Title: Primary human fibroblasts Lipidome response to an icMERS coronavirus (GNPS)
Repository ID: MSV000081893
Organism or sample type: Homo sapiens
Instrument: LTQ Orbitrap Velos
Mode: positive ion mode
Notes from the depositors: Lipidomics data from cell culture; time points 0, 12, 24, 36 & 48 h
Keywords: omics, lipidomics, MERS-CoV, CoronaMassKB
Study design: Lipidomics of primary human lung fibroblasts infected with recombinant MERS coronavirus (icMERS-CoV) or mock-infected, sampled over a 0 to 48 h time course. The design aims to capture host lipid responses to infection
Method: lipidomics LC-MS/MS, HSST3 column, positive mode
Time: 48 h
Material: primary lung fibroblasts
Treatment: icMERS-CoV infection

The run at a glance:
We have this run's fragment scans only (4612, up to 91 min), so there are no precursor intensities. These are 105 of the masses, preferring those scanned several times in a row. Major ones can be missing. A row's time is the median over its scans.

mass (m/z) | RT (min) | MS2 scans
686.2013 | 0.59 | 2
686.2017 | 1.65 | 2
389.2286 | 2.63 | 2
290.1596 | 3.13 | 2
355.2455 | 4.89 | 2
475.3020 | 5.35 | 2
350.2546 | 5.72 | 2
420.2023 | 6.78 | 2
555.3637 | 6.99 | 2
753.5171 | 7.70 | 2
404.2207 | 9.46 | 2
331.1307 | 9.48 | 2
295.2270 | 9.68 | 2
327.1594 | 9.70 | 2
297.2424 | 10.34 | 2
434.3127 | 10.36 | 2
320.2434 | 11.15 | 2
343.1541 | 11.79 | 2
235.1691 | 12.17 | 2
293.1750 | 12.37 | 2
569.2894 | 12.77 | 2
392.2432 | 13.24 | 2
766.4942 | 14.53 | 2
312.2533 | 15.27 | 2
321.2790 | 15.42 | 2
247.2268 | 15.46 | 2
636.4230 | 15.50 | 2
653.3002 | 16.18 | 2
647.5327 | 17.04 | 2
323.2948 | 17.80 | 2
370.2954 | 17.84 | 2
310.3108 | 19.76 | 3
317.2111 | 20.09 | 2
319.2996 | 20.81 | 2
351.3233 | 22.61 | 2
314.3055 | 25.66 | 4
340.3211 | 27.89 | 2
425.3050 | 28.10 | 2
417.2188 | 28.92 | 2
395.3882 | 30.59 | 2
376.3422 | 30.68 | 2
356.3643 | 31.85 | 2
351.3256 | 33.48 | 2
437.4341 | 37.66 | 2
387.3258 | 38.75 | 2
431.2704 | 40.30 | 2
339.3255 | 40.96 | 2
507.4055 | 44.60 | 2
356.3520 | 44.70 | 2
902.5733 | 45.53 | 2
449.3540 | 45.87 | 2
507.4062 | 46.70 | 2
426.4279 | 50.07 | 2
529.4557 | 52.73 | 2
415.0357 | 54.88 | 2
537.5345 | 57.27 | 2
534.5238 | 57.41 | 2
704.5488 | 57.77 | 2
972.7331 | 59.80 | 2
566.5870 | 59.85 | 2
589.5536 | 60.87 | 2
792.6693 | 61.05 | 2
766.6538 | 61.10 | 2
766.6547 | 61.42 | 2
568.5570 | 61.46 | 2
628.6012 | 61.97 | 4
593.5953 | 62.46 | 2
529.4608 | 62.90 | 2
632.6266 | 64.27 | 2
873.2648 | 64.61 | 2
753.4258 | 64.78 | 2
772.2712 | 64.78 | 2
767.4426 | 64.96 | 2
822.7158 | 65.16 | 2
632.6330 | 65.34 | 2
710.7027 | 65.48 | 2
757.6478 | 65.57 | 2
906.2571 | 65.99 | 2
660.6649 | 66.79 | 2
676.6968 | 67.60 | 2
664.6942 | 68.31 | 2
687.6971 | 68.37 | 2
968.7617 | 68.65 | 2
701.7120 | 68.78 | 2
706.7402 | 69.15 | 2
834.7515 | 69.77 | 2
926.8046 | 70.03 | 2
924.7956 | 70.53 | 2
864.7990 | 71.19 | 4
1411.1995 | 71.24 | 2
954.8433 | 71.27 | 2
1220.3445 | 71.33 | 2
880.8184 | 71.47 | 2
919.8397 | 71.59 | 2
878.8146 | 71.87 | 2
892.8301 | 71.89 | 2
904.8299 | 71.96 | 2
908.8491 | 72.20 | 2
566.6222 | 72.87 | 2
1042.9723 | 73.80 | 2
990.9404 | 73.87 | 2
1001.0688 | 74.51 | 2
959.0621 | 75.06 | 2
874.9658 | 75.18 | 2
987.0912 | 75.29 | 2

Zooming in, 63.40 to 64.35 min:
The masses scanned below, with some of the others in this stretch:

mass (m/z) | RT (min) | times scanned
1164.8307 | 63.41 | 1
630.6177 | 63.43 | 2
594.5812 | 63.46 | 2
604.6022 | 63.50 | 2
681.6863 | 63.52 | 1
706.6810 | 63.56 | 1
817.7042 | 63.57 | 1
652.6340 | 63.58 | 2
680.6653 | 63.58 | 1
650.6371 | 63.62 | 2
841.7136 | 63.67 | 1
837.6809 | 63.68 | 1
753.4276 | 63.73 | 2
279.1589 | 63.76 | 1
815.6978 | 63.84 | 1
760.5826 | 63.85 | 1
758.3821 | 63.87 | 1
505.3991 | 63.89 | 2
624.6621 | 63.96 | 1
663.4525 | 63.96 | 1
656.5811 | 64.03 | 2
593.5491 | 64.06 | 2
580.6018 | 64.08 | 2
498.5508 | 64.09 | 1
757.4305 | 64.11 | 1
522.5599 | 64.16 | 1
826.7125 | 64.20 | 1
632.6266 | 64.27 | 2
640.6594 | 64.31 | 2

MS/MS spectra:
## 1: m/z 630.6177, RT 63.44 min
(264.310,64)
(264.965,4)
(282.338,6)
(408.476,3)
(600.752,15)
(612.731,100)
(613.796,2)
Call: Ion formula C42H80NO2+; adduct and structure open. This scan alone may not settle the call. Some main peaks are unassigned, so the spectrum may be mixed.

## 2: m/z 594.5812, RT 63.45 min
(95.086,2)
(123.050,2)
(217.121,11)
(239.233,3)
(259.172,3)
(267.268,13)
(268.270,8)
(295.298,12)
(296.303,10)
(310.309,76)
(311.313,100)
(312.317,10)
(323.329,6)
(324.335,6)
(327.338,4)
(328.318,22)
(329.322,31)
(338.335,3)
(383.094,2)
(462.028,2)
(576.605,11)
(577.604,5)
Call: Likely formula C38H75NO3 ([M+H]+, ion C38H76NO3+).

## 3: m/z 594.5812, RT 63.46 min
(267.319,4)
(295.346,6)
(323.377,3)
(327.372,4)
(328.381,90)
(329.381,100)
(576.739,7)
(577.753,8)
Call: Ion formula C38H76NO3+; adduct and structure open. This scan alone may not settle the call.

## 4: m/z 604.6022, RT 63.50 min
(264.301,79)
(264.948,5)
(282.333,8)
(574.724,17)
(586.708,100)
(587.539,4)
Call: Ion formula C40H78NO2+; adduct and structure open. This scan alone may not settle the call. Some main peaks are unassigned, so the spectrum may be mixed.

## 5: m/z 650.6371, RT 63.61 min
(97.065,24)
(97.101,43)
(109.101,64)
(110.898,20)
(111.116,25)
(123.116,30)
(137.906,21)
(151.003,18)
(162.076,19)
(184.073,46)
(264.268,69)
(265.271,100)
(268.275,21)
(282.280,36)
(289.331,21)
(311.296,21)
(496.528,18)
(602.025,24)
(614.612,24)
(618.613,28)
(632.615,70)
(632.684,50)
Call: Precursor loses CH4O to 618.613. By mass alone: 123.116 C9H15+, 111.116 C8H15+, 109.101 C8H13+, 97.101 C7H13+. Formula: undetermined. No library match.

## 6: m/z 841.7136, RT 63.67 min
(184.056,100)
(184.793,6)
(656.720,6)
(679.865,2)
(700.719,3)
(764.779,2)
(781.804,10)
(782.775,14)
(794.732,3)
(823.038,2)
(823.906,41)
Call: Ion formula C49H98N2O6P+; adduct and structure open. This scan alone may not settle the call. Some main peaks are unassigned, so the spectrum may be mixed.

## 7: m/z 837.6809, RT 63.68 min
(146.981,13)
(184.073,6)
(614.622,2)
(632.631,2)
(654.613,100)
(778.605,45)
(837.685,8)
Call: Likely the lipid SM 42:1;O2 (C47H95N2O6P, [M+Na]+).
Annotated peaks:
- 146.981 = C2H5NaO4P+
- 778.605 = C44H86NNaO6P+ (C3H9N lost)
- 837.685 = C47H95N2NaO6P+ (precursor)

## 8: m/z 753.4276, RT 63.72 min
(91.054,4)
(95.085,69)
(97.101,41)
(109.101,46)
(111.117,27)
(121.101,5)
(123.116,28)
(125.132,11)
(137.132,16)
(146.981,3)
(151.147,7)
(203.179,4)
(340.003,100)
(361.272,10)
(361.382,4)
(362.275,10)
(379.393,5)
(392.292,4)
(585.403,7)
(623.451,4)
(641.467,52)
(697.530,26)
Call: By mass alone: 151.147 C11H19+, 137.132 C10H17+, 125.132 C9H17+, 123.116 C9H15+, 121.101 C9H13+, 111.117 C8H15+, 109.101 C8H13+, 97.101 C7H13+, 95.085 C7H11+. Formula: undetermined. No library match.

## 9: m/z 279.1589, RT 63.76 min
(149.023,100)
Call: Likely formula C16H22O4 ([M+H]+, ion C16H23O4+). Likely class: Benzene and substituted derivatives. This scan alone may not settle the call.
Annotated peaks:
- 149.023 = C8H5O3+ (C8H18O lost)
Chance of each structure for C16H22O4 [M+H]+:
- Diisobutyl phthalate, CC(C)COC(=O)c1ccccc1C(=O)OCC(C)C, p=27%
- Dibutyl phthalate, CCCCOC(=O)c1ccccc1C(=O)OCCCC, p=4%
- Octyl hydrogen phthalate, CCCCCCCCOC(=O)c1ccccc1C(=O)O, p=4%
- other, p=65%

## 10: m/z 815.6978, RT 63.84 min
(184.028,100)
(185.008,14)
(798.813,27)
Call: Likely the lipid SM 42:1;O2 (C47H95N2O6P, [M+H]+).
Annotated peaks:
- 184.028 = C8H9O3P+•

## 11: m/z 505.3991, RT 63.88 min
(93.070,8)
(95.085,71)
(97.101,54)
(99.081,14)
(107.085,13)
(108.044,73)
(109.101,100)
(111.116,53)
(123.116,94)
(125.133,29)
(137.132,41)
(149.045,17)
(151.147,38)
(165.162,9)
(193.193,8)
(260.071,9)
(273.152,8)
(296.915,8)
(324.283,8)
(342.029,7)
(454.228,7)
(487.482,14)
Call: Formula candidates: C30H53N2O4+, score 0.67. If right, neutral C30H52N2O4, [M+H]+. Under C30H53N2O4+: peaks explained: 165.162 C12H21+, 151.147 C11H19+, 137.132 C10H17+, 125.133 C9H17+, 123.116 C9H15+, 111.116 C8H15+, 109.101 C8H13+, 108.044 C6H6NO+, 107.085 C8H11+, 99.081 C6H11O+, 97.101 C7H13+, 95.085 C7H11+, 93.070 C7H9+. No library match.

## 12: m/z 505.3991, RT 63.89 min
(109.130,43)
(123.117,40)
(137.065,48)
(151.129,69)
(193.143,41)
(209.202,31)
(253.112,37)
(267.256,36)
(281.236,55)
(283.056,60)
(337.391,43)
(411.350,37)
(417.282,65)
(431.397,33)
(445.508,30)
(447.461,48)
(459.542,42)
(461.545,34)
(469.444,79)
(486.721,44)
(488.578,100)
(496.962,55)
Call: Precursor loses C2H2O3 to 431.397. By mass alone: 123.117 C9H15+. Formula: undetermined. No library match.

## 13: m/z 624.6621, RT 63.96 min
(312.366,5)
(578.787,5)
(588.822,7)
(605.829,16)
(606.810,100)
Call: Reads as inorganic or metal-containing ion. This scan alone may not settle the call.

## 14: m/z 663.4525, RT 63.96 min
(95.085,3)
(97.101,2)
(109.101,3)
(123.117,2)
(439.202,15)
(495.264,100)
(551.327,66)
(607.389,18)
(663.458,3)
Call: [M+H]+ of C42H63O4P; probably Tris(2,4-di-tert-butylphenyl)phosphate, CC(C)(C)c1ccc(OP(=O)(Oc2ccc(C(C)(C)C)cc2C(C)(C)C)Oc2ccc(C(C)(C)C)cc2C(C)(C)C)c(C(C)(C)C)c1 or a near isomer. Likely class: Organic phosphoric acids and derivatives.
Annotated peaks:
- 439.202 = C26H32O4P+
- 495.264 = C30H40O4P+ (C12H24 lost)
- 551.327 = C34H48O4P+ (C8H16 lost)
- 607.389 = C38H56O4P+ (C4H8 lost)
- 663.458 = C42H64O4P+ (precursor)
Chance of each structure for C42H63O4P [M+H]+:
- Tris(2,4-di-tert-butylphenyl)phosphate, CC(C)(C)c1ccc(OP(=O)(Oc2ccc(C(C)(C)C)cc2C(C)(C)C)Oc2ccc(C(C)(C)C)cc2C(C)(C)C)c(C(C)(C)C)c1, p=40%
- tris(3,5-ditert-butylphenyl) phosphate, CC(C)(C)c1cc(OP(=O)(Oc2cc(C(C)(C)C)cc(C(C)(C)C)c2)Oc2cc(C(C)(C)C)cc(C(C)(C)C)c2)cc(C(C)(C)C)c1, p=4%
- other, p=56%

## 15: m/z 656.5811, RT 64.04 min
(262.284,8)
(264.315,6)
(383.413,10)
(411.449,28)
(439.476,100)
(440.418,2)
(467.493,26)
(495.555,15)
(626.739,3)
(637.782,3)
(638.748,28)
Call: Ion formula C39H78NO6+; adduct and structure open. Likely class: Glycerolipids. This scan alone may not settle the call.

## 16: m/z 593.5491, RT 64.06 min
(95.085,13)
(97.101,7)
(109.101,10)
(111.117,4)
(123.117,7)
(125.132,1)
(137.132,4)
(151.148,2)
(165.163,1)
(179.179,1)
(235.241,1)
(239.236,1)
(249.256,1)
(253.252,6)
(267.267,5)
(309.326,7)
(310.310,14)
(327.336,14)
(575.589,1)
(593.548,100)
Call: Ion formula probably C38H73O4+.
Annotated peaks:
- 95.085 = C7H11+
- 97.101 = C7H13+
- 109.101 = C8H13+
- 111.117 = C8H15+
- 123.117 = C9H15+
- 125.132 = C9H17+
- 137.132 = C10H17+
- 151.148 = C11H19+
- 165.163 = C12H21+
- 179.179 = C13H23+
- 235.241 = C17H31+
- 249.256 = C18H33+
- 253.252 = C17H33O+
- 267.267 = C18H35O+
- 593.548 = C38H73O4+ (precursor)

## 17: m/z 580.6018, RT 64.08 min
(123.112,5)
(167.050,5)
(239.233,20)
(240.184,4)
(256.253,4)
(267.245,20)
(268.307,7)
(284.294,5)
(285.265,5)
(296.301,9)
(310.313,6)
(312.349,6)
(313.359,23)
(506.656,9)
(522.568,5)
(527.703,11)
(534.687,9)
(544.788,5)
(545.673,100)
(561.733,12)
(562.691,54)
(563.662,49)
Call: Ion formula probably C38H78NO2+. This scan alone may not settle the call.

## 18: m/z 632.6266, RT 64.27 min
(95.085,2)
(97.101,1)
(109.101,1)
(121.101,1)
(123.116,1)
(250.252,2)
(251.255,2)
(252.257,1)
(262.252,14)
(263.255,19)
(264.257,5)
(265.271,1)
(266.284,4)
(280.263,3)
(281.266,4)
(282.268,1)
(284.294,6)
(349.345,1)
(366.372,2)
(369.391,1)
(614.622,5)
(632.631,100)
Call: By mass alone: 109.101 C8H13+, 95.085 C7H11+. Formula: undetermined. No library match.

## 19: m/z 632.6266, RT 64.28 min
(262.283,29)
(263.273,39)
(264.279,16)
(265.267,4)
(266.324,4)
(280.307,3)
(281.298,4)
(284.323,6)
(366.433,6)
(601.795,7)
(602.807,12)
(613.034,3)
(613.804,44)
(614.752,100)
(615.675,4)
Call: Ion formula probably C42H80NO2+. The selected precursor is its M+2 isotope peak.

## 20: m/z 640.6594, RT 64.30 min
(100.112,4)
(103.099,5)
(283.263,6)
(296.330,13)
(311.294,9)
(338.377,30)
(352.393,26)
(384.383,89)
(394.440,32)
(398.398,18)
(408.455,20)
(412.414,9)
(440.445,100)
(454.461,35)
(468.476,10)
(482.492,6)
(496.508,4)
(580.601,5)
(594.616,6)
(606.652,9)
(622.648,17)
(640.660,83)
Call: Ion formula probably C41H86NO3+.
Annotated peaks:
- 100.112 = C6H14N+
- 283.263 = C18H35O2+
- 296.330 = C20H42N+
- 311.294 = C20H39O2+
- 338.377 = C23H48N+
- 352.393 = C24H50N+
- 384.383 = C24H50NO2+
- 394.440 = C27H56N+
- 398.398 = C25H52NO2+
- 408.455 = C28H58N+
- 412.414 = C26H54NO2+
- 440.445 = C28H58NO2+
- 454.461 = C29H60NO2+ (C12H26O lost)
- 468.476 = C30H62NO2+ (C11H24O lost)
- 482.492 = C31H64NO2+ (C10H22O lost)
- 496.508 = C32H66NO2+ (C9H20O lost)
- 580.601 = C38H78NO2+ (C3H8O lost)
- 594.616 = C39H80NO2+ (C2H6O lost)
- 622.648 = C41H84NO2+ (H2O lost)
- 640.660 = C41H86NO3+ (precursor)

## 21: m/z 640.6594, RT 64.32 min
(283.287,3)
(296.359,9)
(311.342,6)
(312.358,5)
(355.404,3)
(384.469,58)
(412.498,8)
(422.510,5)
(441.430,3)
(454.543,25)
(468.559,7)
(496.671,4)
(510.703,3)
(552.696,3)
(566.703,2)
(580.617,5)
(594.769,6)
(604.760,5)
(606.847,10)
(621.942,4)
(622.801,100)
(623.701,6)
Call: Ion formula probably C41H86NO3+. This scan alone may not settle the call.

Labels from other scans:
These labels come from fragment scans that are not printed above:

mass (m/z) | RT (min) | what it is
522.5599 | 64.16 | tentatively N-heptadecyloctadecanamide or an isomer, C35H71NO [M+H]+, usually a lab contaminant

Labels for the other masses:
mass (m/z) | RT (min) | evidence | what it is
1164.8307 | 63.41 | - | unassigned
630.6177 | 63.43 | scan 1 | probably C42H80NO2+ (the spectrum may be mixed)
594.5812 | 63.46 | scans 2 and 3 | probably C38H75NO3 [M+H]+
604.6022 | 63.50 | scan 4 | probably C40H78NO2+ (the spectrum may be mixed)
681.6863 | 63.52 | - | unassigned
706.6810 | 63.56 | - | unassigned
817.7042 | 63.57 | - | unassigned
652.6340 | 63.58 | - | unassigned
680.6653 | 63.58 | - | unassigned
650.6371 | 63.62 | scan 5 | unassigned
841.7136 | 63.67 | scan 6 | probably C49H98N2O6P+ (the spectrum may be mixed)
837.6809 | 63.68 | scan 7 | likely SM 42:1;O2, C47H95N2O6P [M+Na]+
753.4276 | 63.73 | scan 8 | unassigned
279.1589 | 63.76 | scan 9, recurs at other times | probably C16H22O4 [M+H]+ (perhaps background, or a peak's tail)
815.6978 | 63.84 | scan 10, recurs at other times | likely SM 42:1;O2, C47H95N2O6P [M+H]+ (perhaps background, or a peak's tail)
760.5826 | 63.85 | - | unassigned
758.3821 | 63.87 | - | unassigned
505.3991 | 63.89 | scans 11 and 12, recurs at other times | unassigned (perhaps background, or a peak's tail)
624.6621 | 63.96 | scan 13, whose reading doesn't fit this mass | unassigned
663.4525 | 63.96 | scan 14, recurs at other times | likely Tris(2,4-di-tert-butylphenyl)phosphate or an isomer, C42H63O4P [M+H]+, usually a lab contaminant (perhaps background, or a peak's tail)
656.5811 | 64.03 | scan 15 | probably C39H78NO6+
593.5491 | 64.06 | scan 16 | tentatively C38H73O4+
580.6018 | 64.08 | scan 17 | tentatively C38H78NO2+
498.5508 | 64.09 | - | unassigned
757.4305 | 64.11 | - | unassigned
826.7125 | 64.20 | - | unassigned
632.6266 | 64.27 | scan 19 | perhaps an isotope peak of C42H80NO2+
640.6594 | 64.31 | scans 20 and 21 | tentatively C41H86NO3+